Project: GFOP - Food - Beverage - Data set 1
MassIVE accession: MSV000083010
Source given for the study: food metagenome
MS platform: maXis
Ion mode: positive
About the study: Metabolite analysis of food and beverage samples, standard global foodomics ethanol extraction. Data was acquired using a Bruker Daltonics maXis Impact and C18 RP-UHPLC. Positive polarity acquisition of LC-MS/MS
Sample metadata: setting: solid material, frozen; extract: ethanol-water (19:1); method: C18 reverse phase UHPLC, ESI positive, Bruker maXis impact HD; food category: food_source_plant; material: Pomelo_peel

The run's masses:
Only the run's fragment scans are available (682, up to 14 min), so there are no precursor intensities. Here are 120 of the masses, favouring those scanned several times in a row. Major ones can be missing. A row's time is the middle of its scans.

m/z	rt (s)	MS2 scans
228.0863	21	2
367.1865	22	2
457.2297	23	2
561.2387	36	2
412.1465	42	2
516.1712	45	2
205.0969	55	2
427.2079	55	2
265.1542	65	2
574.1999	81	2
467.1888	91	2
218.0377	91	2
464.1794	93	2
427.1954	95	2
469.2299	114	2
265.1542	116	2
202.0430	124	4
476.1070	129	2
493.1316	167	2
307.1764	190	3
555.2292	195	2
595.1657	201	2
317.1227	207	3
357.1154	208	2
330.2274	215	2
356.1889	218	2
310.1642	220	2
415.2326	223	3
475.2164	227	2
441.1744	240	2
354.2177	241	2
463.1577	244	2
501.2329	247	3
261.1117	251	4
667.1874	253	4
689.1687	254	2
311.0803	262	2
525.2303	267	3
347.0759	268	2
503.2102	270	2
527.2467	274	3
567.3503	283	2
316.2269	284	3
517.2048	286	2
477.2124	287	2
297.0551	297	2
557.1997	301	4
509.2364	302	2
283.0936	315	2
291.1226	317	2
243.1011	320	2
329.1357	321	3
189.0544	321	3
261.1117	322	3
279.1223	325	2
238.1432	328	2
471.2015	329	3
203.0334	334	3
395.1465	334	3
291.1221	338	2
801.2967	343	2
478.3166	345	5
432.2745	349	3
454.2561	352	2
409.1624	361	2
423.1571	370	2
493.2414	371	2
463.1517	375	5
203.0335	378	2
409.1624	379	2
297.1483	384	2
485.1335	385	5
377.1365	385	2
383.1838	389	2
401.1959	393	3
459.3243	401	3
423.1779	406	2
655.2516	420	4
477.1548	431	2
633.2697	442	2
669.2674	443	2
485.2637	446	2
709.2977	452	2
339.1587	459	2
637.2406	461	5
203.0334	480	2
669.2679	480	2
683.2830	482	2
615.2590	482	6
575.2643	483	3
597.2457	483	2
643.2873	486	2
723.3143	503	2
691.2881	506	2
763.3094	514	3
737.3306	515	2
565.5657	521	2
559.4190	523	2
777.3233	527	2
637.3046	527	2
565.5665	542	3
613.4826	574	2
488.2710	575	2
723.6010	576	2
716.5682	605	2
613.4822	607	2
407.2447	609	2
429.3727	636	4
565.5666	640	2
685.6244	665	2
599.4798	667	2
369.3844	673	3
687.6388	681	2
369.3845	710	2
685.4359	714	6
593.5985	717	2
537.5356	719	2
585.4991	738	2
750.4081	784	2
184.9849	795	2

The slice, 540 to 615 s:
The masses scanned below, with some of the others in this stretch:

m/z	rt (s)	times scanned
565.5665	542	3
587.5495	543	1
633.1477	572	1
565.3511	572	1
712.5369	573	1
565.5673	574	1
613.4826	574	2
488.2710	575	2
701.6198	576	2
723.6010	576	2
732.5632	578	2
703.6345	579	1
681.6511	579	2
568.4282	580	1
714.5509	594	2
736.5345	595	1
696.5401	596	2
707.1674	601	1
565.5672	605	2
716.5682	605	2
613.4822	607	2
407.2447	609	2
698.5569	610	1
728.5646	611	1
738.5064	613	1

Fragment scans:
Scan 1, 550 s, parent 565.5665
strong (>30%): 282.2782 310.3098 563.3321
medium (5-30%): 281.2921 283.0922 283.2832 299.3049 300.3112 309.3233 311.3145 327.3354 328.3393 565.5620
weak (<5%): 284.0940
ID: Best ion formula, uncertain: C36H73N2O2+. The call may need more than this one scan. (p = 0.83).
Structure candidates for C36H72N2O2 [M+H]+, most likely first:
  N-[2-(hexadecanoylamino)ethyl]octadecanamide, CCCCCCCCCCCCCCCCCC(=O)NCCNC(=O)CCCCCCCCCCCCCCC 0.11
  CCCCCCCCCCCCCCCC(=O)NCCN(CC)C(=O)CCCCCCCCCCCCCCC (in silico) 0.05
  other 0.84

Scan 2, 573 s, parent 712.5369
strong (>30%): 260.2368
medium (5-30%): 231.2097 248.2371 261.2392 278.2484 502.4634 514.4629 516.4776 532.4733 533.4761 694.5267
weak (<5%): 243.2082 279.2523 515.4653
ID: A weak lead: HexCer 34:3;O3, C40H73NO9, [M+H]+. (p = 0.60)

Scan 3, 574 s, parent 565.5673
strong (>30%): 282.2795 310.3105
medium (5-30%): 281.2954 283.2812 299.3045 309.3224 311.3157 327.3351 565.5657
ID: [M+H]+ of C36H72N2O2; a weak lead is N-[2-(hexadecanoylamino)ethyl]octadecanamide, CCCCCCCCCCCCCCCCCC(=O)NCCNC(=O)CCCCCCCCCCCCCCC or something close to it. (p = 0.52). Class: Fatty Acyls.
Structure candidates for C36H72N2O2 [M+H]+, most likely first:
  N-[2-(hexadecanoylamino)ethyl]octadecanamide, CCCCCCCCCCCCCCCCCC(=O)NCCNC(=O)CCCCCCCCCCCCCCC 0.43
  other 0.57

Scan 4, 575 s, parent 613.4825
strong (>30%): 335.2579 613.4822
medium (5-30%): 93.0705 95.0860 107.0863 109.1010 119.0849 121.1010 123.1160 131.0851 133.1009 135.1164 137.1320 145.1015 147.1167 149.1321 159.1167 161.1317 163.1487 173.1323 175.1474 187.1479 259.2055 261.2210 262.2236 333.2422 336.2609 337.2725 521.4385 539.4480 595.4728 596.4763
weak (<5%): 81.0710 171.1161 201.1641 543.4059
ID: The ion is C39H65O5+. (p = 1.00) Class: Glycerolipids.

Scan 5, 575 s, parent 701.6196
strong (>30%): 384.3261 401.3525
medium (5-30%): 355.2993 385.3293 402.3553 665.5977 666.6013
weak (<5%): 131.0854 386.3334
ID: Best ion formula, uncertain: C44H81N2O4+. (p = 0.67).
Structure candidates for C44H80N2O4 [M+H]+, most likely first:
  CCCCCCC(O)CCCCCCCCCCC(=O)NCc1cccc(CNC(=O)CCCCCCCCCCC(O)CCCCCC)c1 0.28
  CCCCCCC(O)CCCCCCCCCCC(=O)NCc1ccc(CNC(=O)CCCCCCCCCCC(O)CCCCCC)cc1 0.17
  CCCCCCCC(O)CCCCCCCCCC(=O)NCc1cccc(CNC(=O)CCCCCCCCCC(O)CCCCCCC)c1 0.03
  other 0.52

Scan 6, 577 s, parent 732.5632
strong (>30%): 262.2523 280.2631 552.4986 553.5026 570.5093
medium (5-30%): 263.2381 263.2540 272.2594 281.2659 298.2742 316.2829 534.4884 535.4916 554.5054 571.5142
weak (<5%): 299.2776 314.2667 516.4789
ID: Peaks explained: 570.5093 C34H68NO5+, 552.4986 C34H66NO4+, 534.4884 C34H64NO3+, 298.2742 C18H36NO2+, 280.2631 C18H34NO+, 262.2523 C18H32N+. Likely formula C40H77NO10 ([M+H]+, ion C40H78NO10+). (p = 0.99)

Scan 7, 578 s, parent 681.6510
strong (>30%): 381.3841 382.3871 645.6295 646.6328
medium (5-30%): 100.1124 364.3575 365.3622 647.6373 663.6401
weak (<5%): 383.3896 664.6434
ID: Fragment formulas: 645.6295 C42H81N2O2+, 381.3841 C24H49N2O+. [M+H]+ of C42H84N2O4; a weak lead is CCCCCCC(O)CCCCCCCCCCC(=O)NCCCCCCNC(=O)CCCCCCCCCCC(O)CCCCCC or something close to it. (p = 0.51)

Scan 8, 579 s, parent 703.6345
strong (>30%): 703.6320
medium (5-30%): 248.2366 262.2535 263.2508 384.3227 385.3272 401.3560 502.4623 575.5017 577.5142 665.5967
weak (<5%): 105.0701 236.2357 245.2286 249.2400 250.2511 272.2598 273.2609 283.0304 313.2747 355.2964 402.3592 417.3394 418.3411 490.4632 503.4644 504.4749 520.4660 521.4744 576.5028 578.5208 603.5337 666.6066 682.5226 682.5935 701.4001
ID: Comes out with scan 7, and together they fit one molecule, C42H84N2O4, as [M+H]+ there and [M+Na]+ here. Going by this scan only: [M+H]+ of C44H82N2O4; a weak lead is CCCCCCCCC=CCCCCCCCC(=O)OCC(CN1CCN(C)CC1)OC(=O)CCCCCCCC=CCCCCCCCC or something close to it. This scan alone may not settle the call. (p = 0.66)

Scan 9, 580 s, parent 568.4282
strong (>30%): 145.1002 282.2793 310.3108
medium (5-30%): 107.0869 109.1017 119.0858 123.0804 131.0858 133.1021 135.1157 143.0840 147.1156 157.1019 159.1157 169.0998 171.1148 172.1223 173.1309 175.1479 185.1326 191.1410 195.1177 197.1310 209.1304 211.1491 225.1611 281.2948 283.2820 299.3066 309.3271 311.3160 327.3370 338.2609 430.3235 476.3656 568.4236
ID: Low-mass fragments fit 145.1002 C11H13+, 131.0858 C10H11+, 123.0804 C8H11O+, 119.0858 C9H11+.

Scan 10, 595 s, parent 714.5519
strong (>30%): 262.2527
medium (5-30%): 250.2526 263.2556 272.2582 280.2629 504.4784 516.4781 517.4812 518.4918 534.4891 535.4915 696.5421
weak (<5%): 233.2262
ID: A weak lead: HexCer 34:2;O3, C40H75NO9, [M+H]+. (p = 0.53)

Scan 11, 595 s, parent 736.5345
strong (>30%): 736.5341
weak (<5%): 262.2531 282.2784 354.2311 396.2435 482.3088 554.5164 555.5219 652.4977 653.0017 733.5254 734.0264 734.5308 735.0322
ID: Elutes with scan 10, and the two masses fit one molecule, C40H75NO9, as [M+H]+ there and [M+Na]+ here. That would make the ion C40H75NNaO9+.

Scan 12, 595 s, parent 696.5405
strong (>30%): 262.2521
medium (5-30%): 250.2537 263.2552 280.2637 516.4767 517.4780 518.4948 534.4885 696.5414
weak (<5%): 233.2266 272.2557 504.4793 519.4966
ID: Comes out with scan 10, and the two masses fit one molecule, C40H75NO9, as [M+H]+ there and [M+H-H2O]+ here. That would make the ion C40H74NO8+.

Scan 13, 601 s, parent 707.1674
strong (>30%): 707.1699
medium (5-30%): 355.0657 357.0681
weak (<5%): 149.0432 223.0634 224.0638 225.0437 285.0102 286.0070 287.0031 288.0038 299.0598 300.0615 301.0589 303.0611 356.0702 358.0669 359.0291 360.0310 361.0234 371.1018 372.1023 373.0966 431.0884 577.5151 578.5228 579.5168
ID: Reads as siloxane background ion. This scan alone may not settle the call. (p = 0.93)

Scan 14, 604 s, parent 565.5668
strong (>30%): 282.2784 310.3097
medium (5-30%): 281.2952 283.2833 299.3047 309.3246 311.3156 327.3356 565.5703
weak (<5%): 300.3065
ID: [M+H]+ of C36H72N2O2; a weak lead is N-[2-(hexadecanoylamino)ethyl]octadecanamide, CCCCCCCCCCCCCCCCCC(=O)NCCNC(=O)CCCCCCCCCCCCCCC or something close to it. (p = 0.52). Class: Fatty Acyls.
Structure candidates for C36H72N2O2 [M+H]+, most likely first:
  N-[2-(hexadecanoylamino)ethyl]octadecanamide, CCCCCCCCCCCCCCCCCC(=O)NCCNC(=O)CCCCCCCCCCCCCCC 0.43
  other 0.57

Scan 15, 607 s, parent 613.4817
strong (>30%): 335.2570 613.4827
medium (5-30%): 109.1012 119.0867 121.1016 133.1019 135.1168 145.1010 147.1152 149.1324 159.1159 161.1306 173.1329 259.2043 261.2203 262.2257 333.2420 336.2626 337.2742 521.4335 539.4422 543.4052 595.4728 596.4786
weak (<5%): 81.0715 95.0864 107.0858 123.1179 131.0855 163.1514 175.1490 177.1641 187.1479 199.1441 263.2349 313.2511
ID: The ion is C39H65O5+. (p = 1.00)

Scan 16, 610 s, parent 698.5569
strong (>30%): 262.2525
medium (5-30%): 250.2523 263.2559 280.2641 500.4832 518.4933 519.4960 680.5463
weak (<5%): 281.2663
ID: Likely formula C40H75NO8 ([M+H]+, ion C40H76NO8+). (p = 0.99) Class: Sphingolipids.

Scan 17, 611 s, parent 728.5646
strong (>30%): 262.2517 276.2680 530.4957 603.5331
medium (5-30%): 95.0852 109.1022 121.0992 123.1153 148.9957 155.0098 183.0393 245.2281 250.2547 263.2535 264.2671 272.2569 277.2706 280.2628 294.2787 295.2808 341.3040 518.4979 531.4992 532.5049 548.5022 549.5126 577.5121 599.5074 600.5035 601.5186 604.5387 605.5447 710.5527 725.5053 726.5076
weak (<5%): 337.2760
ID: Fragments: 603.5331 C39H71O4+, 276.2680 C19H34N+. Likely formula C41H77NO9 ([M+H]+, ion C41H78NO9+). (p = 0.94)

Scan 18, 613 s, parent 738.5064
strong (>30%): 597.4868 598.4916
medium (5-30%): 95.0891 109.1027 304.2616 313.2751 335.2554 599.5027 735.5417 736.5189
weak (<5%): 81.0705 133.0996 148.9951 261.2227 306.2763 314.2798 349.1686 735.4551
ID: PE 36:5, C41H72NO8P, [M+H]+; phosphatidylethanolamine by its class-specific fragments. Sum composition; the individual chains are not resolved.

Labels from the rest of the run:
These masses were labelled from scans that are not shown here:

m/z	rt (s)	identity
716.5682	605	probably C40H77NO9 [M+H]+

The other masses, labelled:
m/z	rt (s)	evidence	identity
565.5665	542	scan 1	tentatively C36H73N2O2+
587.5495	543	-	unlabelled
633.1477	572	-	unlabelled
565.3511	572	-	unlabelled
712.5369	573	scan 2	tentatively HexCer 34:3;O3, C40H73NO9 [M+H]+
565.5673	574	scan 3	tentatively N-[2-(hexadecanoylamino)ethyl]octadecanamide or an isomer, C36H72N2O2 [M+H]+, usually a lab contaminant
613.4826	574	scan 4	C39H65O5+
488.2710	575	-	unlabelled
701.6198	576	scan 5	tentatively C44H81N2O4+
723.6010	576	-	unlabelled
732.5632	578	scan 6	probably C40H77NO10 [M+H]+
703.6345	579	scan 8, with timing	tentatively CCCCCCCCC=CCCCCCCCC(=O)OCC(CN1CCN(C)CC1)OC(=O)CCCCCCCC=CCCCCCCCC or an isomer, C44H82N2O4 [M+H]+, though it may just be [M+Na]+ of the molecule that gives 681.6511 (C42H84N2O4), usually a lab contaminant
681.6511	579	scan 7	tentatively CCCCCCC(O)CCCCCCCCCCC(=O)NCCCCCCNC(=O)CCCCCCCCCCC(O)CCCCCC or an isomer, C42H84N2O4 [M+H]+, usually a lab contaminant
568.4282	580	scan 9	unlabelled
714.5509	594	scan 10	tentatively HexCer 34:2;O3, C40H75NO9 [M+H]+
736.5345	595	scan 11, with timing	probably [M+Na]+ of the molecule that gives 714.5509 (tentatively HexCer 34:2;O3)
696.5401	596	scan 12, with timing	probably [M+H-H2O]+ of the molecule that gives 714.5509 (tentatively HexCer 34:2;O3)
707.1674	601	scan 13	probably a siloxane background ion
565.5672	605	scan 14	tentatively N-[2-(hexadecanoylamino)ethyl]octadecanamide or an isomer, C36H72N2O2 [M+H]+, usually a lab contaminant
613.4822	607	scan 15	C39H65O5+
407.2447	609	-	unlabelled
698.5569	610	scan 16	probably C40H75NO8 [M+H]+
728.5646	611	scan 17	probably C41H77NO9 [M+H]+
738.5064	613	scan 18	PE 36:5, C41H72NO8P [M+H]+

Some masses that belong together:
- At 594 s, 3 masses probably come from one molecule, tentatively HexCer 34:2;O3 (C40H75NO9): 714.5509 [M+H]+, 736.5345 [M+Na]+ and 696.5401 [M+H-H2O]+.